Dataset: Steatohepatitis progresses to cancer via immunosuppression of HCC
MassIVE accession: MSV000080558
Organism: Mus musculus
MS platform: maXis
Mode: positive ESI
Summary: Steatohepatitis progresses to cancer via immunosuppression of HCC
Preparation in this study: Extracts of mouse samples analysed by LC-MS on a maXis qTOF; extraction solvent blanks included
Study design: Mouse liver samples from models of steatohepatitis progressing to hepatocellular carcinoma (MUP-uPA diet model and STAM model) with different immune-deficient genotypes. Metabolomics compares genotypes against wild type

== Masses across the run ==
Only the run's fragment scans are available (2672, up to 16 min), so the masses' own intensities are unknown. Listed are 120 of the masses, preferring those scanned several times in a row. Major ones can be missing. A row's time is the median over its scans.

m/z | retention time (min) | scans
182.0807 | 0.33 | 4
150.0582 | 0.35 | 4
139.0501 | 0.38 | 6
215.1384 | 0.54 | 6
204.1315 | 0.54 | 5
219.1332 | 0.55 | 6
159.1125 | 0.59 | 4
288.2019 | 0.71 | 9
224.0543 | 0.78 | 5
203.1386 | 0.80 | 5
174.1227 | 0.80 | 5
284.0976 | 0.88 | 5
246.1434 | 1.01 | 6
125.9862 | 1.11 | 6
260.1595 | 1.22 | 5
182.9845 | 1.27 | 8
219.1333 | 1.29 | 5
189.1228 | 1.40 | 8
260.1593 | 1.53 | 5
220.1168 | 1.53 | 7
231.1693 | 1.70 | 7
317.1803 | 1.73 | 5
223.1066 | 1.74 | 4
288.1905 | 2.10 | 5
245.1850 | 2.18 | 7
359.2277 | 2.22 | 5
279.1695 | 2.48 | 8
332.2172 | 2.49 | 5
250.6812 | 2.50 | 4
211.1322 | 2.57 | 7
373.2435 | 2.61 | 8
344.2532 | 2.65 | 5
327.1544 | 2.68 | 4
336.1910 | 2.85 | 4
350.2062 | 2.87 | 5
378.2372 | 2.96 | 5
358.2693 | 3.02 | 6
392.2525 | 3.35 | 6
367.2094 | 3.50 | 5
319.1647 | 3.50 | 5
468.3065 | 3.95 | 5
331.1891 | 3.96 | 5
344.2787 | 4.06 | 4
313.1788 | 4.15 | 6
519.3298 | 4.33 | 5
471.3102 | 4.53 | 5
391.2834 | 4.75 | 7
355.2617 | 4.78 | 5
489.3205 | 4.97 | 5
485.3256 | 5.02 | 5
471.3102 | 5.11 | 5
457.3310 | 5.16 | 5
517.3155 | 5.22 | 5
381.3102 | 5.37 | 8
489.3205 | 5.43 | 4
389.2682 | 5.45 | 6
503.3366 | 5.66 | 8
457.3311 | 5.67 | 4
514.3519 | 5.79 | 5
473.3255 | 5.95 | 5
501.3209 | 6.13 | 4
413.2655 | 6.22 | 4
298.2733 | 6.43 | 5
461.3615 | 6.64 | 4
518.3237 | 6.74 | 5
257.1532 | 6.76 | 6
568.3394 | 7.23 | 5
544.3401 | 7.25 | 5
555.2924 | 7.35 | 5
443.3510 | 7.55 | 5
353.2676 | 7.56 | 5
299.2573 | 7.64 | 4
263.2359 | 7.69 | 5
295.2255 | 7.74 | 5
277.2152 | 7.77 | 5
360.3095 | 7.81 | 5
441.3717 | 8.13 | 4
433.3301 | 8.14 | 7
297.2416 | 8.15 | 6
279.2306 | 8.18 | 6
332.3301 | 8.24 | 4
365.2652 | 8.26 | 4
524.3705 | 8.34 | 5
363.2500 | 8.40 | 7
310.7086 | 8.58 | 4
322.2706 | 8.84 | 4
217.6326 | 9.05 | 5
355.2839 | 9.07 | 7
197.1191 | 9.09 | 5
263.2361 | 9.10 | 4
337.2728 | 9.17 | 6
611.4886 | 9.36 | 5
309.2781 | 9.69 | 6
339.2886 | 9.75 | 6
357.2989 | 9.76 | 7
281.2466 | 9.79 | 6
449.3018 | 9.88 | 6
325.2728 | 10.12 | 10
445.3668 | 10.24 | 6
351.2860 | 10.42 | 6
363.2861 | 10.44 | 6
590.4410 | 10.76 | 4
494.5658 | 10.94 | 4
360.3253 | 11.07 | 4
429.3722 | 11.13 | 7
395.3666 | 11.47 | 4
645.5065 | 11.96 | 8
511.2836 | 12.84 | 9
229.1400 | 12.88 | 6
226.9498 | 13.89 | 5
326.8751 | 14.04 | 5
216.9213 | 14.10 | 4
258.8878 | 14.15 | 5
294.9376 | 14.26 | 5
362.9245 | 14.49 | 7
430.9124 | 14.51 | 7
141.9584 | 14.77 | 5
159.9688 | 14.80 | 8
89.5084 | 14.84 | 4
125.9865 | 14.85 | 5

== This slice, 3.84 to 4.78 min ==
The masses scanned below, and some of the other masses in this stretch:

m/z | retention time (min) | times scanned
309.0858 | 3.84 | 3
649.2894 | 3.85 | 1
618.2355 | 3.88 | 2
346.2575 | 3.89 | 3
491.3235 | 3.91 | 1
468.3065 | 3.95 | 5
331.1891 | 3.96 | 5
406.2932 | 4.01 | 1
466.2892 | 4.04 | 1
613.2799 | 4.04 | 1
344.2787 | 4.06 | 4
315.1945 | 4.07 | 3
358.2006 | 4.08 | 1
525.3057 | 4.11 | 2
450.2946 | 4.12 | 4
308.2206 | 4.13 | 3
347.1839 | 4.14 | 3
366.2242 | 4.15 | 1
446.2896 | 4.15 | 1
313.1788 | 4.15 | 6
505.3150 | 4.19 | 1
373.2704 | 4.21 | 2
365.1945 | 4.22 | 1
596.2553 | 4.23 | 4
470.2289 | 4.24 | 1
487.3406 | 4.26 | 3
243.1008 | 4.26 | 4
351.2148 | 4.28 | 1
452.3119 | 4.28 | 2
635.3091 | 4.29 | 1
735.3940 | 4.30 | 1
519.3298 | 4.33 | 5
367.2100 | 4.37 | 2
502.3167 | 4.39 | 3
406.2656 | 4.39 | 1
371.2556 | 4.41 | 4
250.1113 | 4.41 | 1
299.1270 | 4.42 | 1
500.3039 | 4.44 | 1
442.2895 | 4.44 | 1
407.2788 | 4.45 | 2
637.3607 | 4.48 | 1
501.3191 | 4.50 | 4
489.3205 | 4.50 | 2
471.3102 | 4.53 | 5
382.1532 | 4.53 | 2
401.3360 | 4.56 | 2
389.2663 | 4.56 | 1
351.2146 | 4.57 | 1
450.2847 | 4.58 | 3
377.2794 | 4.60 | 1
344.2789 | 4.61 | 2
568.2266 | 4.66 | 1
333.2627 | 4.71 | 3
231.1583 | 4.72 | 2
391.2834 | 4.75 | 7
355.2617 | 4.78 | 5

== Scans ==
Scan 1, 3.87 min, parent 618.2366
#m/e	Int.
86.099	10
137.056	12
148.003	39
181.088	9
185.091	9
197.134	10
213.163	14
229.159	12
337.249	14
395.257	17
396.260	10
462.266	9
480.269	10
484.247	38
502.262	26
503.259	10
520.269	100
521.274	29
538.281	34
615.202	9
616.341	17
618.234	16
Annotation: Tentatively 3-Sulfocholyltaurine, CC(CCC(=O)NCCS(=O)(=O)O)C1CCC2C3C(O)CC4CC(OS(=O)(=O)O)CCC4(C)C3CC(O)C12C or a related isomer (C26H45NO10S2, [M+Na]+). (p = 0.52). Class: Steroids and steroid derivatives.
Possible structures for C26H45NO10S2 [M+Na]+ (probability): 3-Sulfocholyltaurine, CC(CCC(=O)NCCS(=O)(=O)O)C1CCC2C3C(O)CC4CC(OS(=O)(=O)O)CCC4(C)C3CC(O)C12C, p=18%; CC(CCC(=O)NCCS(=O)(=O)O)C1CCC2C3C(OS(=O)(=O)O)CC4CC(O)CCC4(C)C3CC(O)C12C, p=6%; CC(CCC(=O)NCCS(=O)(=O)O)C1CCC2C3C(O)CC4CC(O)CCC4(C)C3CC(OS(=O)(=O)O)C12C (in silico), p=3%; none of these, p=73%
Peak formulas, by exact mass: 137.056 = C6H10NaO2+; 197.134 = C10H22NaS+; 213.163 = C16H21+; 229.159 = C16H21O+; 337.249 = C22H34NaO+; 520.269 = C26H43NNaO6S+; 538.281 = C26H45NNaO7S+; 618.234 = precursor

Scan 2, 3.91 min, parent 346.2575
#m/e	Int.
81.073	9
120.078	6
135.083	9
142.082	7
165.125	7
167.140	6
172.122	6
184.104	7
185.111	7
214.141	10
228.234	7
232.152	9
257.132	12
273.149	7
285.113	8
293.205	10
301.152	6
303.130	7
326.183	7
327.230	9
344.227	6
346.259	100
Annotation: Ion formula probably C18H36NO5+. The call may need more than this one scan.

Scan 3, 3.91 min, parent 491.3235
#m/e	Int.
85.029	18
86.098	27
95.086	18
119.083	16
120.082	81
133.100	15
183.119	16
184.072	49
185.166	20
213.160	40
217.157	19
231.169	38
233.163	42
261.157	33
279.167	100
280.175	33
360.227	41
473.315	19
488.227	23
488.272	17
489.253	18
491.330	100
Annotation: Losses from the precursor: H2O to 473.315. By mass alone: 85.029 C4H5O2+.

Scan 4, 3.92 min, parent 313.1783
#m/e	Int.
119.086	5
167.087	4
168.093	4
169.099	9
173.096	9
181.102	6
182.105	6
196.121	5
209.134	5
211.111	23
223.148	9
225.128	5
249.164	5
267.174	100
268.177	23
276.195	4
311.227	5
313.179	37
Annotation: Composition C20H25O3+; not identified further. (p = 1.00).
Peak formulas, by exact mass: 173.096 = C12H13O+; 181.102 = C14H13+; 211.111 = C15H15O+; 223.148 = C17H19+; 225.128 = C16H17O+; 249.164 = C19H21+; 267.174 = C19H23O+; 313.179 = precursor

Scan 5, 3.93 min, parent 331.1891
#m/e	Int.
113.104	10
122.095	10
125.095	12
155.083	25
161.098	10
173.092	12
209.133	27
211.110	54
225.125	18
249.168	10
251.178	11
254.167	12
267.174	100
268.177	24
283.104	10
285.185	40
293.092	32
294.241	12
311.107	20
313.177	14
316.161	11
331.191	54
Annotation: Composition C20H27O4+; not identified further. (p = 1.00).
Peak formulas, by exact mass: 125.095 = C8H13O+; 209.133 = C16H17+; 211.110 = C15H15O+; 251.178 = C19H23+; 254.167 = C18H22O+•; 267.174 = C19H23O+; 285.185 = C19H25O2+; 331.191 = precursor

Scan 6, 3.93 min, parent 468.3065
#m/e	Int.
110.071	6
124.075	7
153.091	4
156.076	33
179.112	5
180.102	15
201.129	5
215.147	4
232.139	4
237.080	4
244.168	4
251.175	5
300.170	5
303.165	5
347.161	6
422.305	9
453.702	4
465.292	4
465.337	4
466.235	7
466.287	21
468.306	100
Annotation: Ion formula probably C24H42N3O6+. This scan alone may not settle the call.

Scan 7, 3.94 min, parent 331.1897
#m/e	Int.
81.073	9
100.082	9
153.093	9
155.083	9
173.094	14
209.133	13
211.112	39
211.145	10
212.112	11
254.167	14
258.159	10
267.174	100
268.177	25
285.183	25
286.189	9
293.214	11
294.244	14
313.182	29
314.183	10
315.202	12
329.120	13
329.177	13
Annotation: Likely formula C20H26O4 ([M+H]+, ion C20H27O4+). (p = 0.73).
Peak formulas, by exact mass: 211.112 = C15H15O+; 254.167 = C18H22O+•; 267.174 = C19H23O+; 285.183 = C19H25O2+

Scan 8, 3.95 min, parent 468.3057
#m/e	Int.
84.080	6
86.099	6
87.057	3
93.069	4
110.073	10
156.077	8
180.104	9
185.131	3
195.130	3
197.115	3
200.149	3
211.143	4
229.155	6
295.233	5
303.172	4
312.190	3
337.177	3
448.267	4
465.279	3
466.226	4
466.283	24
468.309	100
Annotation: By mass alone: 84.080 C5H10N+.

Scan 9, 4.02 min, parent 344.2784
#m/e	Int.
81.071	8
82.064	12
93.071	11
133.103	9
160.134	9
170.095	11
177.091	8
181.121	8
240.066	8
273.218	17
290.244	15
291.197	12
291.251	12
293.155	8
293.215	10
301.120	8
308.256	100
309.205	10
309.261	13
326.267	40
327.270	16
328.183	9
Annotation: Composition C19H38NO4+; not identified further. (p = 0.98).
Peak formulas, by exact mass: 82.064 = C5H8N+; 177.091 = C11H13O2+; 291.251 = C16H35O4+; 308.256 = C19H34NO2+; 326.267 = C19H36NO3+

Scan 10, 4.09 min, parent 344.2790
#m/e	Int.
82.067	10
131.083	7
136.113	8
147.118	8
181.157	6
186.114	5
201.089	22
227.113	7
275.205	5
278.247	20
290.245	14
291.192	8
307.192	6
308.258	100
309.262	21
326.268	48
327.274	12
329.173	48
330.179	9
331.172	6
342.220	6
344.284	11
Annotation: Composition C19H38NO4+; not identified further. (p = 0.98).
Peak formulas, by exact mass: 136.113 = C9H14N+; 278.247 = C18H32NO+; 308.258 = C19H34NO2+; 326.268 = C19H36NO3+

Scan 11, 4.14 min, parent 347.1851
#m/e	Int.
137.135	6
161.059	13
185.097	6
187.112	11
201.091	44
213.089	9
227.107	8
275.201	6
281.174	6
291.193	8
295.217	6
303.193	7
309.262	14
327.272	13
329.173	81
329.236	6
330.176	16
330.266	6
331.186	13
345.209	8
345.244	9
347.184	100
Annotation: Composition C20H27O5+; not identified further. (p = 0.97).
Peak formulas, by exact mass: 161.059 = C10H9O2+; 185.097 = C13H13O+; 187.112 = C13H15O+; 201.091 = C13H13O2+; 227.107 = C15H15O2+; 275.201 = C18H27O2+; 281.174 = C16H25O4+; 329.173 = C20H25O4+; 347.184 = precursor

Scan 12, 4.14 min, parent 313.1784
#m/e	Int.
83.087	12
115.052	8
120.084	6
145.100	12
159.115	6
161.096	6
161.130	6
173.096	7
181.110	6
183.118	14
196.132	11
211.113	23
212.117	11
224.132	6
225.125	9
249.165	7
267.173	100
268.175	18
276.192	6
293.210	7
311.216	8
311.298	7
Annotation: Composition C20H25O3+; not identified further. (p = 0.98).
Peak formulas, by exact mass: 145.100 = C11H13+; 161.096 = C11H13O+; 173.096 = C12H13O+; 267.173 = C19H23O+

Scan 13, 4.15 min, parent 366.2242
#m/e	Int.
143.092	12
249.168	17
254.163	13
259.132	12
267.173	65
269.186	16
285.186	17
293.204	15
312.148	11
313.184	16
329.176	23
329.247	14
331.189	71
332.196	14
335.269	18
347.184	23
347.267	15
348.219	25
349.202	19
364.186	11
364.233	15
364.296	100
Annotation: Composition C20H32NO5+; not identified further. This scan alone may not settle the call.

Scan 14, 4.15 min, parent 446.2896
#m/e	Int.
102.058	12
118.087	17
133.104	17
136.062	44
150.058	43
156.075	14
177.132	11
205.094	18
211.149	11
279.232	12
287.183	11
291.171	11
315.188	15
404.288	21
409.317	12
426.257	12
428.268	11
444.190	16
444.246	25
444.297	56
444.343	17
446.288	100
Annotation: Ion formula probably C26H40NO5+. This scan alone may not settle the call. Some main peaks are unassigned, so the spectrum may be mixed.

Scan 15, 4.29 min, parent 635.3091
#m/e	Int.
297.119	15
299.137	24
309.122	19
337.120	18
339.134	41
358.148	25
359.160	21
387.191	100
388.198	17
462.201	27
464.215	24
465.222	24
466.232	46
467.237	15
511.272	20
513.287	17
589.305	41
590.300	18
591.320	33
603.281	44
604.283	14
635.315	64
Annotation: Losses from the precursor: CO2 to 591.320, CH2O2 to 589.305.

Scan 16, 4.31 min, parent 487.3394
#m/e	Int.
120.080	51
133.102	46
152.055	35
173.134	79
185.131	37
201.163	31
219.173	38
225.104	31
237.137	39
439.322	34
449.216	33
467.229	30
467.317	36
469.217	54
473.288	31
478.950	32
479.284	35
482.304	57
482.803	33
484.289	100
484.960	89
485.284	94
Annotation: By mass alone: 120.080 C8H10N+.

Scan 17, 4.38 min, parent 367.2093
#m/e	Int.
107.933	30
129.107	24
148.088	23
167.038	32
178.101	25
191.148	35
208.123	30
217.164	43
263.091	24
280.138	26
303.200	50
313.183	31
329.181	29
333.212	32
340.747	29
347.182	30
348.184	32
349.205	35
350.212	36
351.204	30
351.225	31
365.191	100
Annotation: No annotation.

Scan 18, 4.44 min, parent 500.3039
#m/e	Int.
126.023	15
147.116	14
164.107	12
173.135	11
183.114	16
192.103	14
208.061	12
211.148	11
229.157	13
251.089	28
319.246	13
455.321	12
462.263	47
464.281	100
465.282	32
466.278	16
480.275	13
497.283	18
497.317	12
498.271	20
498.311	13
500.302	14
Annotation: Tentatively Taurodeoxycholic acid, CC(CCC(=O)NCCS(=O)(=O)O)C1CCC2C3CCC4CC(O)CCC4(C)C3CC(O)C12C or a related isomer (C26H45NO6S, [M+H]+).

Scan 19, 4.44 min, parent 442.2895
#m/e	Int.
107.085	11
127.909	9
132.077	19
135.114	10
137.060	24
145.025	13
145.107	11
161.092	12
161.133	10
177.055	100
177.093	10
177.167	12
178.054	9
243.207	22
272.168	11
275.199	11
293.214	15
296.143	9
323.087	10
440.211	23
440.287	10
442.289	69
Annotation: By mass alone: 161.133 C12H17+, 161.092 C6H13N2O3+, 145.107 C5H13N4O+, 107.085 C8H11+.

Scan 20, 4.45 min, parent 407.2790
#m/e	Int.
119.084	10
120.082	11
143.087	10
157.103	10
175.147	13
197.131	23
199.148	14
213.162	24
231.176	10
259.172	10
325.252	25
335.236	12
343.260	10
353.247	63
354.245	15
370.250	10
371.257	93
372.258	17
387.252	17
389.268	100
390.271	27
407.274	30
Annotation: The ion is best explained as C24H39O5+.
Peak formulas, by exact mass: 119.084 = C9H11+; 175.147 = C13H19+; 197.131 = C15H17+; 199.148 = C15H19+; 325.252 = C23H33O+; 335.236 = C24H31O+; 343.260 = C23H35O2+; 353.247 = C24H33O2+; 371.257 = C24H35O3+; 389.268 = C24H37O4+; 407.274 = precursor

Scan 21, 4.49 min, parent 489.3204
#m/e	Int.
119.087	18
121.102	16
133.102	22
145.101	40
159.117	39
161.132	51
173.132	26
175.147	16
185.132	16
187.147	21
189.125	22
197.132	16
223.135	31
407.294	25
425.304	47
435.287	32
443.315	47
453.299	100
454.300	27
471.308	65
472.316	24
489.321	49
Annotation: Composition C29H45O6+; not identified further. (p = 1.00).
Possible structures for C29H44O6 [M+H]+ (probability): CC1(C)CCC2(C(=O)O)CCC3=C(CCC4C3(C)CCC3C4(C)CC(O)C(O)C3(C)C(=O)O)C2C1, p=12%; none of these, p=88%
Peak formulas, by exact mass: 121.102 = C9H13+; 133.102 = C10H13+; 145.101 = C11H13+; 159.117 = C12H15+; 161.132 = C12H17+; 173.132 = C13H17+; 175.147 = C13H19+; 185.132 = C14H17+; 187.147 = C14H19+; 197.132 = C15H17+; 407.294 = C28H39O2+; 425.304 = C28H41O3+; 435.287 = C29H39O3+; 443.315 = C28H43O4+; 453.299 = C29H41O4+; 471.308 = C29H43O5+; 472.316 = C29H44O5+•; 489.321 = precursor

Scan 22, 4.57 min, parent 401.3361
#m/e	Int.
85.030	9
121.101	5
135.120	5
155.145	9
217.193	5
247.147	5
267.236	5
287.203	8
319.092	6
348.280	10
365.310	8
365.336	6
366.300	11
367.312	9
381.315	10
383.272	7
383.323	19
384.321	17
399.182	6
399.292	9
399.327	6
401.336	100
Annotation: Ion formula probably C22H45N2O4+. This scan alone may not settle the call.

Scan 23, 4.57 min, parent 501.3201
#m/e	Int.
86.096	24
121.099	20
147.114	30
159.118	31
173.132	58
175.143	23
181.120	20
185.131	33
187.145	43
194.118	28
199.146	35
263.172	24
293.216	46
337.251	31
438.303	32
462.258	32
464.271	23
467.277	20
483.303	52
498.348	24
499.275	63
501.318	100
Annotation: By mass alone: 173.132 C13H17+, 86.096 C5H12N+.

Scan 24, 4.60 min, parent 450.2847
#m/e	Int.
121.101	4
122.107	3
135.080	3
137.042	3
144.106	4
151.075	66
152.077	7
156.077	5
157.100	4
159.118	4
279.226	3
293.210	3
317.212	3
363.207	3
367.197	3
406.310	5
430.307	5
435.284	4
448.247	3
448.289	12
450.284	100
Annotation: Ion formula probably C25H40NO6+. This scan alone may not settle the call. (p = 0.65).
Peak formulas, by exact mass: 121.101 = C9H13+; 135.080 = C9H11O+; 151.075 = C9H11O2+; 293.210 = C18H29O3+; 450.284 = precursor

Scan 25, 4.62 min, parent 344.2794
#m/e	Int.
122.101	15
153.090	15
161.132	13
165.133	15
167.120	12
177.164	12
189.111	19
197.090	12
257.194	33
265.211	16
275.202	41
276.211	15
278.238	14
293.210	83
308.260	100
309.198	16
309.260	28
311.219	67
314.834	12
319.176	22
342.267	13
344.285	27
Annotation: Ion formula probably C19H38NO4+. Some main peaks are unassigned, so the spectrum may be mixed.

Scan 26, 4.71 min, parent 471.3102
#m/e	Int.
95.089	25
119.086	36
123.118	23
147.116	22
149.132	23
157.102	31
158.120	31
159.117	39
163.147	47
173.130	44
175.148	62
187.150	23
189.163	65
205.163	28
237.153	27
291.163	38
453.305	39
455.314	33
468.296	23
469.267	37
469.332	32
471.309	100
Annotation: Ion formula probably C29H43O5+.

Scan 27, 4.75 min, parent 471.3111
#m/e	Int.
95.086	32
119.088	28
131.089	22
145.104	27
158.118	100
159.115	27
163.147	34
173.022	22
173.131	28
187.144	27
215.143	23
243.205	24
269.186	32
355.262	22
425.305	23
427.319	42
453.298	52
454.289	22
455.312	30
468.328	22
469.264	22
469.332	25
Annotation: Composition C29H43O5+; not identified further. This scan alone may not settle the call.

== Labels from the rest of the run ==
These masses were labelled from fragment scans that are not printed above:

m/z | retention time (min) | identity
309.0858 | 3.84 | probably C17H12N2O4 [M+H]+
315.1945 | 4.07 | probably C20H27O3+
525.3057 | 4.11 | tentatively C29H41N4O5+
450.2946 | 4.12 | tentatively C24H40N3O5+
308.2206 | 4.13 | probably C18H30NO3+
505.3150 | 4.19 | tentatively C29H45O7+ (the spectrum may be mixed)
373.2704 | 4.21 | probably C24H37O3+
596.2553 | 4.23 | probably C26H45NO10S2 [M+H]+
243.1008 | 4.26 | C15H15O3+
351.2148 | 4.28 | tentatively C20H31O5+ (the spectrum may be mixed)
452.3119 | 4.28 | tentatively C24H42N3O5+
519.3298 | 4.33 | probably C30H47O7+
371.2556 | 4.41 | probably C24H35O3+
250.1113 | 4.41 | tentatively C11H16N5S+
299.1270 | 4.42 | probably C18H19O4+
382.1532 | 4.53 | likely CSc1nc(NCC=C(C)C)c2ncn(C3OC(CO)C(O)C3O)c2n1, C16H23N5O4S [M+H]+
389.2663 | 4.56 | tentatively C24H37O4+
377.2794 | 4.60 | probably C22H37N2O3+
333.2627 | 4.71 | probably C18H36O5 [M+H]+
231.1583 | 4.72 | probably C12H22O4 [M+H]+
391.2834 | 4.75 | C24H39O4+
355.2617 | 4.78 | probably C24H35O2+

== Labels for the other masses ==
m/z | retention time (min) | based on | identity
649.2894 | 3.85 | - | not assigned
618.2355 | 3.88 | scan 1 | tentatively 3-Sulfocholyltaurine or an isomer, C26H45NO10S2 [M+Na]+
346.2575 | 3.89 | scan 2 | tentatively C18H36NO5+
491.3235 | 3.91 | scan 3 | not assigned
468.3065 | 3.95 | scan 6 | tentatively C24H42N3O6+
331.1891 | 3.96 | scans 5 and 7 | probably C20H26O4 [M+H]+
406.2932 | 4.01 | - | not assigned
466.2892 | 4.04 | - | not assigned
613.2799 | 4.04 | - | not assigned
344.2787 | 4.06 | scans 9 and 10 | C19H38NO4+
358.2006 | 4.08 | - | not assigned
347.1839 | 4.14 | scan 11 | C20H27O5+
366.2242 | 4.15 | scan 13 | probably C20H32NO5+
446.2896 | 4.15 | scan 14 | tentatively C26H40NO5+ (the spectrum may be mixed)
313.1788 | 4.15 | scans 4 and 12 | C20H25O3+
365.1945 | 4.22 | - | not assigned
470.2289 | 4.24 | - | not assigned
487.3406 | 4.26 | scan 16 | not assigned
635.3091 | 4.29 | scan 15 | not assigned
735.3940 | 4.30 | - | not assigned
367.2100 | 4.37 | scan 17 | not assigned
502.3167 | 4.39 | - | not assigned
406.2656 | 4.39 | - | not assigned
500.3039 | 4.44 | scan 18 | tentatively Taurodeoxycholic acid or an isomer, C26H45NO6S [M+H]+
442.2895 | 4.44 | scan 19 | not assigned
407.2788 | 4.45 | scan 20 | C24H39O5+
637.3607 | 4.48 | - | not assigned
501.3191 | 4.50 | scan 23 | not assigned
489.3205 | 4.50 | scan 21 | C29H45O6+
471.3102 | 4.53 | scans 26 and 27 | tentatively C29H43O5+
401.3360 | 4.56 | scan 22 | tentatively C22H45N2O4+
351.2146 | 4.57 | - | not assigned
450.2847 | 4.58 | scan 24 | tentatively C25H40NO6+
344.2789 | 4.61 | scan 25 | tentatively C19H38NO4+ (the spectrum may be mixed)
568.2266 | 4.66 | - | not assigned